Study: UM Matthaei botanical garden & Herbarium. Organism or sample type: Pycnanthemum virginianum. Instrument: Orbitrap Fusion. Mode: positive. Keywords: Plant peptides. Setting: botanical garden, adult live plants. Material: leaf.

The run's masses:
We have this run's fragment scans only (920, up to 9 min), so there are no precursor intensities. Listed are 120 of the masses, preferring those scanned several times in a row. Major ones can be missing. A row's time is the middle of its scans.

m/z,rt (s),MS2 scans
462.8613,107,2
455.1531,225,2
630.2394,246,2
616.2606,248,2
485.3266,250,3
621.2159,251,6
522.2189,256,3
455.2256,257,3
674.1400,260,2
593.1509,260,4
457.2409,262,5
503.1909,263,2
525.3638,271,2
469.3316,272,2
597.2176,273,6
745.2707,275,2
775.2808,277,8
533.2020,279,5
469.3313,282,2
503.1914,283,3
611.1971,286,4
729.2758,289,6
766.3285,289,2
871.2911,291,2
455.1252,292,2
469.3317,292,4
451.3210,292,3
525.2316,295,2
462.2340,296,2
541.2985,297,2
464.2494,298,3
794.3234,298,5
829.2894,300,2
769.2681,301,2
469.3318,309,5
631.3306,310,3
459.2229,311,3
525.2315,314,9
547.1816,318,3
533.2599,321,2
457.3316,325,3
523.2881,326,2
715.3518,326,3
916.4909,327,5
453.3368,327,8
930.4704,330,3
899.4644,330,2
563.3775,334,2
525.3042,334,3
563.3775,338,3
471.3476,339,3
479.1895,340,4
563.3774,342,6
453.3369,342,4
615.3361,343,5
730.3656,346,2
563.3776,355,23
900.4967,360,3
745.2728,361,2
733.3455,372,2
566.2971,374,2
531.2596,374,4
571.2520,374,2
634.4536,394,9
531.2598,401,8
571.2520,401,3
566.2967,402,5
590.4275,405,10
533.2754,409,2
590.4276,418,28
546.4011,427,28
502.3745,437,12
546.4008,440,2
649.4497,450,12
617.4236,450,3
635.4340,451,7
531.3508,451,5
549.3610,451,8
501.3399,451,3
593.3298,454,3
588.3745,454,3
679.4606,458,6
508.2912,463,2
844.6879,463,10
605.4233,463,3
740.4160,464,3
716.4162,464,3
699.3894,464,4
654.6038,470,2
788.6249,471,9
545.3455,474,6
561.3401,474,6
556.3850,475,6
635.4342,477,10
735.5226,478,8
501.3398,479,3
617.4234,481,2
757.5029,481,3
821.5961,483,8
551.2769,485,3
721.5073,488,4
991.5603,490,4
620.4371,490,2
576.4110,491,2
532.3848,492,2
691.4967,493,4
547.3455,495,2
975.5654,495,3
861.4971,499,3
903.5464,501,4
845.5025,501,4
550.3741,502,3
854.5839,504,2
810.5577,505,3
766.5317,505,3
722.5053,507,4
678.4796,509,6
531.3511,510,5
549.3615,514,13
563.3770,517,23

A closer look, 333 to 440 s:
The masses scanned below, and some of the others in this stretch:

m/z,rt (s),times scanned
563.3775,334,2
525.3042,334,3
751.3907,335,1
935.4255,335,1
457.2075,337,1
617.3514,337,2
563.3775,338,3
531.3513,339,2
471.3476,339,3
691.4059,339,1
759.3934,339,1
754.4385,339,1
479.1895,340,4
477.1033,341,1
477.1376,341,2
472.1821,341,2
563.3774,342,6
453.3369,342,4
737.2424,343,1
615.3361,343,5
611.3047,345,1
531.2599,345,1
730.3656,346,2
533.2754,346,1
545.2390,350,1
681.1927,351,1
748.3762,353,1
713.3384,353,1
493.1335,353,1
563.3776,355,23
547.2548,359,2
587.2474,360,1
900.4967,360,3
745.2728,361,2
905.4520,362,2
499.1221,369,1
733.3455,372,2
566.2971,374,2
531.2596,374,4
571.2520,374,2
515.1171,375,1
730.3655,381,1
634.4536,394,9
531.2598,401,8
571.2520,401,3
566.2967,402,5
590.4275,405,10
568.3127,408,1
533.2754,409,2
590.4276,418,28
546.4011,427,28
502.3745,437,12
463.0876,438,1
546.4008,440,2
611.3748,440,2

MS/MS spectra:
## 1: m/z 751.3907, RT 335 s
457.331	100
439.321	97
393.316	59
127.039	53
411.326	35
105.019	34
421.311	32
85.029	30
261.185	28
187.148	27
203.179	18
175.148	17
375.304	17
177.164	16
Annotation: Likely CC1(C)CCC2(C(=O)O)CCC3(C)C(=CCC4C5(C)CC(O)C(O)C(C)(C(=O)OC6OC(COC(=O)CC(=O)O)C(O)C(O)C6O)C5CCC43C)C2C1 or a close isomer (C39H58O14, [M+H]+).
Candidates for C39H58O14 [M+H]+, with the chance of each:
CC1(C)CCC2(C(=O)O)CCC3(C)C(=CCC4C5(C)CC(O)C(O)C(C)(C(=O)OC6OC(COC(=O)CC(=O)O)C(O)C(O)C6O)C5CCC43C)C2C1 41%
not listed 59%

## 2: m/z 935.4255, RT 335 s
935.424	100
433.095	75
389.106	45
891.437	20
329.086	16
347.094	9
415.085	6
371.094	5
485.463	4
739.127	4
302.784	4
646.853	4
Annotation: Precursor loses CO2 to 891.437. Assigned product ions: 891.437 C44H68NaO17+, 433.095 C15H22NaO13+, 415.085 C15H20NaO12+, 389.106 C14H22NaO11+, 371.094 C14H20NaO10+, 347.094 C12H20NaO10+. Ion formula probably C45H68NaO19+.

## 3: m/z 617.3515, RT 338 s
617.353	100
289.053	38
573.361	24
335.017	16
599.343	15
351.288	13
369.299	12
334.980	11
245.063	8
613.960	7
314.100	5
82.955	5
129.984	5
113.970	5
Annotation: Precursor loses H2O to 599.343, CO2 to 573.361. Fragments: 599.343 C29H52NaO11+, 573.361 C28H54NaO10+, 351.288 C20H40NaO3+, 289.053 C9H14NaO9+. C29H54NaO12+; most likely C29H54O12 as [M+Na]+. No structure assigned.

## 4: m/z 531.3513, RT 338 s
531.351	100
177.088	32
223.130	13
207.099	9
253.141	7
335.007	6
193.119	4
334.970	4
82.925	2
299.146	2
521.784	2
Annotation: Ranked ion formulas (unconfirmed): C26H52NaO9+, score 0.12.

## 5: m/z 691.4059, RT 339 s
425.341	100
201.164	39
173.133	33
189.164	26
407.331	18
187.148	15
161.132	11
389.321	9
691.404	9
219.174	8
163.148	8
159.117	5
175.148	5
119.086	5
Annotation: Fragment formulas: 425.341 C29H45O2+, 201.164 C15H21+. Composition C38H59O11+; not identified further.

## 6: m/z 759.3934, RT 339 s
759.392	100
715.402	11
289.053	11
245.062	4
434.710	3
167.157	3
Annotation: Composition C39H60NaO13+; not identified further.

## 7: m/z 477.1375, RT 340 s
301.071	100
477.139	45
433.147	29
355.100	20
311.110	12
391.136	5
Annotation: Precursor loses CO2 to 433.147. C21H26NaO11+; most likely C21H26O11 as [M+Na]+. No structure assigned.
Candidates for C21H26O11 [M+Na]+, with the chance of each:
CC(=CCOC(=O)c1ccccc1)COC1OC(COC(=O)CC(=O)O)C(O)C(O)C1O (in silico) 14%
not listed 86%

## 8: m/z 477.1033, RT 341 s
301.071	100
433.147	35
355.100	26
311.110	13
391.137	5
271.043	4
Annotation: Precursor loses C6H8O6 to 301.071. Tentatively 6-O-Methylscutellarin, COc1c(OC2OC(C(=O)O)C(O)C(O)C2O)cc2oc(-c3ccc(O)cc3)cc(=O)c2c1O or a related isomer (C22H20O12, [M+H]+). This scan alone may not settle the call.
Candidates for C22H20O12 [M+H]+, with the chance of each:
6-O-Methylscutellarin, COc1c(OC2OC(C(=O)O)C(O)C(O)C2O)cc2oc(-c3ccc(O)cc3)cc(=O)c2c1O 11%
COc1ccc(-c2cc(=O)c3c(O)cc(O)cc3o2)cc1OC1OC(C(=O)O)C(O)C(O)C1O 6%
Diosmetin 7-glucuronide, COc1ccc(-c2cc(=O)c3c(O)cc(OC4OC(C(=O)O)C(O)C(O)C4O)cc3o2)cc1O 5%
COc1ccc(-c2cc(=O)c3c(O)c(O)c(OC4OC(C(=O)O)C(O)C(O)C4O)cc3o2)cc1 5%
Chrysoeriol glucuronide, COc1cc(-c2cc(=O)c3c(O)cc(OC4OC(C(=O)O)C(O)C(O)C4O)cc3o2)ccc1O 3%
not listed 70%

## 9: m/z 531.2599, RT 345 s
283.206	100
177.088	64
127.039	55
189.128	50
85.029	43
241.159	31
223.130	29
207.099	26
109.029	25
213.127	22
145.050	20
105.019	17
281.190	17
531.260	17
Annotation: Ion formula probably C29H39O9+. This scan alone may not settle the call.

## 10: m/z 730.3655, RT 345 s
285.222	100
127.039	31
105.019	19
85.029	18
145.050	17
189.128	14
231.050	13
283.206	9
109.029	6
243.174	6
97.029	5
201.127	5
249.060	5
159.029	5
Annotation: C35H56NO15+; most likely C35H52O15 as [M+NH4]+. No structure assigned.

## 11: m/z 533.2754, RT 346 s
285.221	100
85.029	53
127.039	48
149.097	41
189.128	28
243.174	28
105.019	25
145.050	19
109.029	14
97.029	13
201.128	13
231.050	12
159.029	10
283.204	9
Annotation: Assigned ions: 285.221 C20H29O+, 127.039 C6H7O3+, 85.029 C4H5O2+. C29H41O9+; most likely C29H40O9 as [M+H]+. No structure assigned.

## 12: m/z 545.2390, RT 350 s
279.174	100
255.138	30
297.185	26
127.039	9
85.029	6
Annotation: Ion formula probably C29H37O10+.

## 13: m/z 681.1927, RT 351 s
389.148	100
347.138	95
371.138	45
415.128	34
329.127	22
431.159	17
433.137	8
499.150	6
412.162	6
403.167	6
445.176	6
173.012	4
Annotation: Ranked ion formulas (unconfirmed): C33H33N2O14+, score 0.13.

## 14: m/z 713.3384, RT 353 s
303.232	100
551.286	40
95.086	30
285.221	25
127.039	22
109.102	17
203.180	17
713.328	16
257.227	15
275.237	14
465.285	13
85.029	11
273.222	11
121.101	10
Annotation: Precursor loses C6H10O5 to 551.286. Ion formula probably C35H53O15+.

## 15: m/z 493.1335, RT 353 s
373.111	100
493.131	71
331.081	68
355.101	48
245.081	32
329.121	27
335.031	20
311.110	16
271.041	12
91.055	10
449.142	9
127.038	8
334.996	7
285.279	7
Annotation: C21H26NaO12+; most likely C21H26O12 as [M+Na]+. No structure assigned.
Candidates for C21H26O12 [M+Na]+, with the chance of each:
CC(=CCOC(=O)c1ccccc1O)COC1OC(COC(=O)CC(=O)O)C(O)C(O)C1O (in silico) 10%
not listed 90%

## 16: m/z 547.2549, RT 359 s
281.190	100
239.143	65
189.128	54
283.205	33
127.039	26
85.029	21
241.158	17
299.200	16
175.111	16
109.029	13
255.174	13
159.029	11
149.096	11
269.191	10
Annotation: Composition C29H39O10+; not identified further.

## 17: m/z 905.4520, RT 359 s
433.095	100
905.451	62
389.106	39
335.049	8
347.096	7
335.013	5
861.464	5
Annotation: Assigned product ions: 433.095 C15H22NaO13+, 389.106 C14H22NaO11+, 347.096 C12H20NaO10+. Ion formula probably C45H70NaO17+.

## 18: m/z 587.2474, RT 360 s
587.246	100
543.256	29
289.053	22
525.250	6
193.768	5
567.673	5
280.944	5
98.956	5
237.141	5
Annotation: Ion formula probably C29H40NaO11+.

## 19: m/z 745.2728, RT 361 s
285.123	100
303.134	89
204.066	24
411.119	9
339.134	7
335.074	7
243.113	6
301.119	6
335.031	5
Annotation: Assigned ions: 303.134 C16H19N2O4+, 285.123 C16H17N2O3+. C38H41N4O12+; most likely C38H40N4O12 as [M+H]+. No structure assigned.
Candidates for C38H40N4O12 [M+H]+, with the chance of each:
COC(=O)C1C(=O)c2c([nH]c(Cc3[nH]c(C=O)c(C)c3CCOC(=O)CC(=O)O)c2C)C1c1[nH]c(C=C2NC(=O)C(C3CO3)=C2C)c(C)c1CCC(=O)O (in silico) 19%
not listed 81%

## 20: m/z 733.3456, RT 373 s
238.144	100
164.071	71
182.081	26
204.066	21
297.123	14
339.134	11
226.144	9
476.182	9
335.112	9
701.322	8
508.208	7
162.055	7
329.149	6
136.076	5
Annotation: Ion formula probably C38H53O14+. This scan alone may not settle the call. Much of the strong signal is not assigned to this ion.

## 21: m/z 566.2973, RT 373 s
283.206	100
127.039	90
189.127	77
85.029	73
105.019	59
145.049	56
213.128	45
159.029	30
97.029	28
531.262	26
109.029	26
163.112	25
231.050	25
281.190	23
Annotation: Peaks explained: 283.206 C20H27O+, 189.127 C13H17O+, 145.049 C6H9O4+, 127.039 C6H7O3+, 105.019 C3H5O4+, 85.029 C4H5O2+. C29H44NO10+; most likely C29H40O10 as [M+NH4]+. No structure assigned.

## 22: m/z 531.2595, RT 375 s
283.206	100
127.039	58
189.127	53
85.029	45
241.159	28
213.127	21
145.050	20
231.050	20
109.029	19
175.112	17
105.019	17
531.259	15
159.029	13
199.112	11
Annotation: Comes out with scan 21, and the two masses fit one molecule, C29H40O10, as [M+NH4]+ there and [M+H-H2O]+ here. From this scan alone: Fragments with one fitting formula: 109.029 C6H5O2+, 105.019 C3H5O4+, 85.029 C4H5O2+. Ranked ion formulas (unconfirmed): C29H39O9+, score 0.78.

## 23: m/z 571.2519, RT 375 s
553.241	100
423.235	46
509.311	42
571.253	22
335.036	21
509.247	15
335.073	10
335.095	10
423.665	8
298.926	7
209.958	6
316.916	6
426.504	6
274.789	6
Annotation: Elutes with scan 21, and together they fit one molecule, C29H40O10, as [M+NH4]+ there and [M+Na]+ here. That would make the ion C29H40NaO10+.

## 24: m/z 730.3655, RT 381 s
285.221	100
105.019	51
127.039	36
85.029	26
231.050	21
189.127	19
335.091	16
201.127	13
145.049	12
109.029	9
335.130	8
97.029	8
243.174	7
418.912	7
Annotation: Assigned product ions: 285.221 C20H29O+, 231.050 C9H11O7+, 189.127 C13H17O+, 127.039 C6H7O3+, 105.019 C3H5O4+, 85.029 C4H5O2+. C35H56NO15+; most likely C35H52O15 as [M+NH4]+. No structure assigned. Class: Prenol lipids.

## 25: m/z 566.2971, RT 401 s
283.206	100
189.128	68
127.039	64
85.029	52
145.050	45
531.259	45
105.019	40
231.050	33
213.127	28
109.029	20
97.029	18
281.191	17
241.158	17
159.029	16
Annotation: Peaks explained: 283.206 C20H27O+, 189.128 C13H17O+, 127.039 C6H7O3+, 85.029 C4H5O2+. C29H44NO10+; most likely C29H40O10 as [M+NH4]+. No structure assigned.

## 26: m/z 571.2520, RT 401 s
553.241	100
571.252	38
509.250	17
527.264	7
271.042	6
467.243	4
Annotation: Comes out with scan 25, and the two masses fit one molecule, C29H40O10, as [M+NH4]+ there and [M+Na]+ here. The ion is then C29H40NaO10+.

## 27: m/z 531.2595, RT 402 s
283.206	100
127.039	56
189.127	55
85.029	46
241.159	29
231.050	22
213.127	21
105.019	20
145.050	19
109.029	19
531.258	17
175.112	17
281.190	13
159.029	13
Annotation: Comes out with scan 25, and together they fit one molecule, C29H40O10, as [M+NH4]+ there and [M+H-H2O]+ here. From this scan alone: Ranked ion formulas (unconfirmed): C29H39O9+, score 0.78. If C29H39O9+: assigned product ions: 283.206 C20H27O+, 189.127 C13H17O+, 127.039 C6H7O3+, 85.029 C4H5O2+.

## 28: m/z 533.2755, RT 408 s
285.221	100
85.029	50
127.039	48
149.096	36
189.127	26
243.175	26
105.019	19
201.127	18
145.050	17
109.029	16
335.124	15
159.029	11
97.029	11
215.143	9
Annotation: C29H41O9+; most likely C29H40O9 as [M+H]+. No structure assigned. Class: Prenol lipids.

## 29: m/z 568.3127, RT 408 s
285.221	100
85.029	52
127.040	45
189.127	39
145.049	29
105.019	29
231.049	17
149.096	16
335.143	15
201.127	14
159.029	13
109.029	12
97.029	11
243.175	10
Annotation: Peaks explained: 285.221 C20H29O+, 189.127 C13H17O+, 145.049 C6H9O4+, 127.040 C6H7O3+, 105.019 C3H5O4+, 85.029 C4H5O2+. C29H46NO10+; most likely C29H42O10 as [M+NH4]+. No structure assigned.

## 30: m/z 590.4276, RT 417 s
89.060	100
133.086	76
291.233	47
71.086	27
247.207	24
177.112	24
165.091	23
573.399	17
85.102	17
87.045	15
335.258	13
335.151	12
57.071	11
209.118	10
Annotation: Assigned product ions: 291.233 C19H31O2+, 71.086 C5H11+. Tentatively CCCCCCCCCc1ccc(OCCOCCOCCOCCOCCOCCOCCOCCO)cc1 or a related isomer (C31H56O9, [M+NH4]+).
Candidates for C31H56O9 [M+NH4]+, with the chance of each:
CCCCCCCCCc1ccc(OCCOCCOCCOCCOCCOCCOCCOCCO)cc1 42%
CCCCCCC(C)(C)c1ccc(OCCOCCOCCOCCOCCOCCOCCOCCO)cc1 7%
CCC(C)CCC(CC)c1ccc(OCCOCCOCCOCCOCCOCCOCCOCCO)cc1 3%
not listed 48%

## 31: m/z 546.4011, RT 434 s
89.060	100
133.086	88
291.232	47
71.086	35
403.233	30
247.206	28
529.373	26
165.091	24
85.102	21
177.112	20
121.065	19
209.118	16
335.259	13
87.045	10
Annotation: Tentatively CCCCCCCCCc1ccc(OCCOCCOCCOCCOCCOCCOCCO)cc1 or a related isomer (C29H52O8, [M+NH4]+).
Candidates for C29H52O8 [M+NH4]+, with the chance of each:
CCCCCCCCCc1ccc(OCCOCCOCCOCCOCCOCCOCCO)cc1 22%
CCCCCCC(C)(C)c1ccc(OCCOCCOCCOCCOCCOCCOCCO)cc1 18%
not listed 60%

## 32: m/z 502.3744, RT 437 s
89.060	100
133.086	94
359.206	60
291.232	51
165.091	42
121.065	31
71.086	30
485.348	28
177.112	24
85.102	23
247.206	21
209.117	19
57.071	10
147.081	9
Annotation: Precursor loses NH3 to 485.348. C27H52NO7+; most likely C27H48O7 as [M+NH4]+. No structure assigned. Class: Benzene and substituted derivatives.
Candidates for C27H48O7 [M+NH4]+, with the chance of each:
CCCCCCC(C)(C)c1ccc(OCCOCCOCCOCCOCCOCCO)cc1 21%
CCCCCCCCCc1ccc(OCCOCCOCCOCCOCCOCCO)cc1 14%
not listed 65%

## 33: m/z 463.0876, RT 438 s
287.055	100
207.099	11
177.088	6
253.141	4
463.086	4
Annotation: Precursor loses C6H8O6 to 287.055. Tentatively Luteolin 7-glucuronide, O=C(O)C1OC(Oc2cc(O)c3c(=O)cc(-c4ccc(O)c(O)c4)oc3c2)C(O)C(O)C1O or a related isomer (C21H18O12, [M+H]+).
Candidates, with the chance of each:
Luteolin 7-glucuronide, O=C(O)C1OC(Oc2cc(O)c3c(=O)cc(-c4ccc(O)c(O)c4)oc3c2)C(O)C(O)C1O as [M+H]+ 13%
Scutellarein-7-glucuronide, O=C(O)C1OC(Oc2cc3oc(-c4ccc(O)cc4)cc(=O)c3c(O)c2O)C(O)C(O)C1O as [M+H]+ 13%
O=C(O)C1OC(Oc2cc(O)c3cc(O)c(-c4ccc(O)c(O)c4)[o+]c3c2)C(O)C(O)C1O as [M]+ 8%
O=C(O)C1OC(Oc2cc3c(O)cc(O)cc3[o+]c2-c2ccc(O)c(O)c2)C(O)C(O)C1O as [M]+ 5%
not listed 61%

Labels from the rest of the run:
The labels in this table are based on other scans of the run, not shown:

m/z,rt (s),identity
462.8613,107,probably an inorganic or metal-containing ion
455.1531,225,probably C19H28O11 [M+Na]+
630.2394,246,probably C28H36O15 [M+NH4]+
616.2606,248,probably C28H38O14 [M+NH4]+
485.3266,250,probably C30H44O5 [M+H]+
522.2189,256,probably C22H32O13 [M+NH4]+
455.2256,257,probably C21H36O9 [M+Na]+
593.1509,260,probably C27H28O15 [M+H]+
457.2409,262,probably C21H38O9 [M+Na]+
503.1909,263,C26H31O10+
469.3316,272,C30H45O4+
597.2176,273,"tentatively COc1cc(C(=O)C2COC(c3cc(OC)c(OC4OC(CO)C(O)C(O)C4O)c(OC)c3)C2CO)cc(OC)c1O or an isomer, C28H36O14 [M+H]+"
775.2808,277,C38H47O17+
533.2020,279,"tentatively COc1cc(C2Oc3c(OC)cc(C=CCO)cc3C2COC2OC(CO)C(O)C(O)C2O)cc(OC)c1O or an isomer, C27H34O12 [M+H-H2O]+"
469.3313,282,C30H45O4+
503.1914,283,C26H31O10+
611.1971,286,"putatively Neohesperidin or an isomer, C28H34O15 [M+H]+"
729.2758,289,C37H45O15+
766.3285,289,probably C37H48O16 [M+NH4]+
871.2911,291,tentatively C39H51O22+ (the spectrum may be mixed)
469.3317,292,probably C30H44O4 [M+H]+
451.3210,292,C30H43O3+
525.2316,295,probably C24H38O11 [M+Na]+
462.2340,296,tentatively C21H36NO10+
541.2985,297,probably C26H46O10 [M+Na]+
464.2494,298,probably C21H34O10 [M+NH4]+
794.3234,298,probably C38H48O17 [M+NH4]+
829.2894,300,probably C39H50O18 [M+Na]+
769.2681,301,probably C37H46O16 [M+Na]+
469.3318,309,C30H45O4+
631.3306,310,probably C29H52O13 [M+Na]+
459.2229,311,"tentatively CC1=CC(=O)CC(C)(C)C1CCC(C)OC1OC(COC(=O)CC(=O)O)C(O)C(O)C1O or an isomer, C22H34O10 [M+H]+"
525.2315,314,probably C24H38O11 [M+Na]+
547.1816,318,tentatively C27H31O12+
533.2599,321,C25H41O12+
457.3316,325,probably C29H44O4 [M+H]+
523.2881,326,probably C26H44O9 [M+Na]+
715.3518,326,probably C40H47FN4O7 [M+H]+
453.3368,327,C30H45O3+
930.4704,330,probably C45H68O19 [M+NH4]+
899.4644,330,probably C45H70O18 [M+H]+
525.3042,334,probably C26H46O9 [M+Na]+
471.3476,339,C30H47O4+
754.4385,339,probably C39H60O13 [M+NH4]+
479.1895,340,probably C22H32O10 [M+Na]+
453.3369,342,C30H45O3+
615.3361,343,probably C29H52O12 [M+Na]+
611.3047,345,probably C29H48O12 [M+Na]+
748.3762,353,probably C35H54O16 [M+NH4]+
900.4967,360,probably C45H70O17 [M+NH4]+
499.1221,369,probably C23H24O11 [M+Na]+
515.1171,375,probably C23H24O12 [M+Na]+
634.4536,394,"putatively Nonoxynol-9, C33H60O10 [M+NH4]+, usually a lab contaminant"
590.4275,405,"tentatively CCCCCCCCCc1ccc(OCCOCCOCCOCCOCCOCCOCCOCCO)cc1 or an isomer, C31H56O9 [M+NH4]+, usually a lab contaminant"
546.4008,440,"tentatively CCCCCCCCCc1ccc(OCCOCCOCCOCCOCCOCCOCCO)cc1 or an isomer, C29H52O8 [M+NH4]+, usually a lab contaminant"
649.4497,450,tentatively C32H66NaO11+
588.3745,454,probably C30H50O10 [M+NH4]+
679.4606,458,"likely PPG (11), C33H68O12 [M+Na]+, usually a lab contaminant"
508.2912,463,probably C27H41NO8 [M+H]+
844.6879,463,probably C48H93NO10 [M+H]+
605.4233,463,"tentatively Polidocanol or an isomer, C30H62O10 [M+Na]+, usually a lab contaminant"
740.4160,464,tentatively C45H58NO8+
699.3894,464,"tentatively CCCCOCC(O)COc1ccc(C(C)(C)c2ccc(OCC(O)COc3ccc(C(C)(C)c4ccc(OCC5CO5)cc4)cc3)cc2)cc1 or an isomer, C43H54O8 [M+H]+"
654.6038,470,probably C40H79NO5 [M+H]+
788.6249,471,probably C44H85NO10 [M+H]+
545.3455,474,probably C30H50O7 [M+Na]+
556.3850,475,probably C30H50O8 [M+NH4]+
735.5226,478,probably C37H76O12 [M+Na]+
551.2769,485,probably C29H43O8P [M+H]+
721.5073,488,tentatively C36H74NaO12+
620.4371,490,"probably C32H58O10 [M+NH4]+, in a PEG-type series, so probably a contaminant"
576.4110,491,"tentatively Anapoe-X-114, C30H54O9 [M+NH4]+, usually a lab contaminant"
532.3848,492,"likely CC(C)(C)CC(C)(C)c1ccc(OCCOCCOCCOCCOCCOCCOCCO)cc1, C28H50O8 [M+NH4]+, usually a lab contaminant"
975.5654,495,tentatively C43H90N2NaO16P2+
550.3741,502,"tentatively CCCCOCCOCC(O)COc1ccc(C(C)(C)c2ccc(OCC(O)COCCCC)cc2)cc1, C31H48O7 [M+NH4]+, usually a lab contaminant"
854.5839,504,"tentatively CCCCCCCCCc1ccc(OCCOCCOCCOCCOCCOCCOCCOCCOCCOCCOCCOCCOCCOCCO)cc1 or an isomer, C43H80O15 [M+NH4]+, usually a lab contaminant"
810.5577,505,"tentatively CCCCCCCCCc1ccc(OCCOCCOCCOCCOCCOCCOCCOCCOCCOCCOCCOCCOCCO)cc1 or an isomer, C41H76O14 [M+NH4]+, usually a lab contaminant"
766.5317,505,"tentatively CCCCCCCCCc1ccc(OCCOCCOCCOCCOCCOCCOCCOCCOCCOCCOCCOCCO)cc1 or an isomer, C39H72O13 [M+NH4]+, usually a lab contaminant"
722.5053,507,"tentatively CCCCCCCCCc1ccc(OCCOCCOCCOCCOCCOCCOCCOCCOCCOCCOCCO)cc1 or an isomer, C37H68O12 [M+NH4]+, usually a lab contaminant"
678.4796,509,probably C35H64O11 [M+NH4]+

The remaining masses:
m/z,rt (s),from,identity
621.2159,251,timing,probably [M+Na]+ of the molecule that gives 616.2606 (C28H38O14)
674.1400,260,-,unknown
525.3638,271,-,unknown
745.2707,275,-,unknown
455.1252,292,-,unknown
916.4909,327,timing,probably [M+NH4]+ of the molecule that gives 899.4644 (C45H70O18)
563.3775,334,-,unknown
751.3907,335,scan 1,"likely CC1(C)CCC2(C(=O)O)CCC3(C)C(=CCC4C5(C)CC(O)C(O)C(C)(C(=O)OC6OC(COC(=O)CC(=O)O)C(O)C(O)C6O)C5CCC43C)C2C1 or an isomer, C39H58O14 [M+H]+"
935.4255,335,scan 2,tentatively C45H68NaO19+
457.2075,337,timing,probably [M+H]+ of the molecule that gives 479.1895 (C22H32O10)
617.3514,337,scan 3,probably C29H54O12 [M+Na]+
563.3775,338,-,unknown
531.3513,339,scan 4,unknown
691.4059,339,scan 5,C38H59O11+
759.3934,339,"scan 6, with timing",probably [M+Na]+ of the molecule that gives 754.4385 (C39H60O13)
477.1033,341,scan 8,"tentatively 6-O-Methylscutellarin or an isomer, C22H20O12 [M+H]+"
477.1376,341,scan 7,probably C21H26O11 [M+Na]+
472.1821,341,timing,probably [M+NH4]+ of the molecule that gives 477.1376 (C21H26O11)
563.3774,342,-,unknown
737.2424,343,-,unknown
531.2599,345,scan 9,tentatively C29H39O9+
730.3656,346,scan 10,probably C35H52O15 [M+NH4]+
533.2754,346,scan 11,probably C29H40O9 [M+H]+
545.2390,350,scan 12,tentatively C29H37O10+
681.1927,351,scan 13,unknown
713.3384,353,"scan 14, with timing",probably [M+H-H2O]+ of the molecule that gives 748.3762 (C35H54O16)
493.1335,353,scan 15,probably C21H26O12 [M+Na]+
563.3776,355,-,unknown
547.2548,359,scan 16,C29H39O10+
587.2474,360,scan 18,tentatively C29H40NaO11+
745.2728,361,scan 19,probably C38H40N4O12 [M+H]+
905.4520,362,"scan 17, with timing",probably [M+Na]+ of the molecule that gives 900.4967 (C45H70O17)
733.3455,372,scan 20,tentatively C38H53O14+ (the spectrum may be mixed)
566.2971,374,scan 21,probably C29H40O10 [M+NH4]+
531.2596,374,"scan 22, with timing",probably [M+H-H2O]+ of the molecule that gives 566.2971 (C29H40O10)
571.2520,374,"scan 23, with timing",probably [M+Na]+ of the molecule that gives 566.2971 (C29H40O10)
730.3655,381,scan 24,probably C35H52O15 [M+NH4]+
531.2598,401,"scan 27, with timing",probably [M+H-H2O]+ of the molecule that gives 566.2967 (C29H40O10)
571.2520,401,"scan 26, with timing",probably [M+Na]+ of the molecule that gives 566.2967 (C29H40O10)
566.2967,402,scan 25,probably C29H40O10 [M+NH4]+
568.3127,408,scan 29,probably C29H42O10 [M+NH4]+
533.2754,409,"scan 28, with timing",probably [M+H-H2O]+ of the molecule that gives 568.3127 (C29H42O10)
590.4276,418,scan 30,"tentatively CCCCCCCCCc1ccc(OCCOCCOCCOCCOCCOCCOCCOCCO)cc1 or an isomer, C31H56O9 [M+NH4]+, usually a lab contaminant"
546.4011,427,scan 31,"tentatively CCCCCCCCCc1ccc(OCCOCCOCCOCCOCCOCCOCCO)cc1 or an isomer, C29H52O8 [M+NH4]+, usually a lab contaminant"
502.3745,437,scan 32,probably C27H48O7 [M+NH4]+
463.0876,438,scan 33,"tentatively Luteolin 7-glucuronide or an isomer, C21H18O12 [M+H]+"
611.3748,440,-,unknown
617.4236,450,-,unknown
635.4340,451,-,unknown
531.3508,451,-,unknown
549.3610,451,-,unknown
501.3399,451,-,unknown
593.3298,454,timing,probably [M+Na]+ of the molecule that gives 588.3745 (C30H50O10)
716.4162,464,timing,probably [M+NH4]+ of the molecule that gives 699.3894 (C43H54O8)
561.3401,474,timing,probably [M+Na]+ of the molecule that gives 556.3850 (C30H50O8)
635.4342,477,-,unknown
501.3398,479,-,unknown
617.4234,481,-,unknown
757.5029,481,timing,probably [M+2Na-H]+ of the molecule that gives 735.5226 (C37H76O12)
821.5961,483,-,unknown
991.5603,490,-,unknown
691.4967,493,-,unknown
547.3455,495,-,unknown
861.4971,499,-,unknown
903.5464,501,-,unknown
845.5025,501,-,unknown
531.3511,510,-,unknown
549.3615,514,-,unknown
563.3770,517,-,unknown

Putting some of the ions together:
- At 248 s, 2 masses probably come from one molecule, C28H38O14: 616.2606 [M+NH4]+ and 621.2159 [M+Na]+.
- At 330 s, 2 masses probably come from one molecule, C45H70O18: 899.4644 [M+H]+ and 916.4909 [M+NH4]+.
- At 339 s, 2 masses probably come from one molecule, C39H60O13: 754.4385 [M+NH4]+ and 759.3934 [M+Na]+.
- At 340 s, 2 masses probably come from one molecule, C22H32O10: 479.1895 [M+Na]+ and 457.2075 [M+H]+.
- At 341 s, 2 masses probably come from one molecule, C21H26O11: 477.1376 [M+Na]+ and 472.1821 [M+NH4]+.
- At 353 s, 2 masses probably come from one molecule, C35H54O16: 748.3762 [M+NH4]+ and 713.3384 [M+H-H2O]+.
- At 360 s, 2 masses probably come from one molecule, C45H70O17: 900.4967 [M+NH4]+ and 905.4520 [M+Na]+.
- At 374 s, 3 masses probably come from one molecule, C29H40O10: 566.2971 [M+NH4]+, 571.2520 [M+Na]+ and 531.2596 [M+H-H2O]+.
- At 402 s, 3 masses probably come from one molecule, C29H40O10: 566.2967 [M+NH4]+, 571.2520 [M+Na]+ and 531.2598 [M+H-H2O]+.
- At 408 s, 2 masses probably come from one molecule, C29H42O10: 568.3127 [M+NH4]+ and 533.2754 [M+H-H2O]+.
- At 454 s, 2 masses probably come from one molecule, C30H50O10: 588.3745 [M+NH4]+ and 593.3298 [M+Na]+.
- At 464 s, 2 masses probably come from one molecule, tentatively CCCCOCC(O)COc1ccc(C(C)(C)c2ccc(OCC(O)COc3ccc(C(C)(C)c4ccc(OCC5CO5)cc4)cc3)cc2)cc1 or an isomer (C43H54O8): 699.3894 [M+H]+ and 716.4162 [M+NH4]+.
- At 475 s, 2 masses probably come from one molecule, C30H50O8: 556.3850 [M+NH4]+ and 561.3401 [M+Na]+.
- At 478 s, 2 masses probably come from one molecule, C37H76O12: 735.5226 [M+Na]+ and 757.5029 [M+2Na-H]+.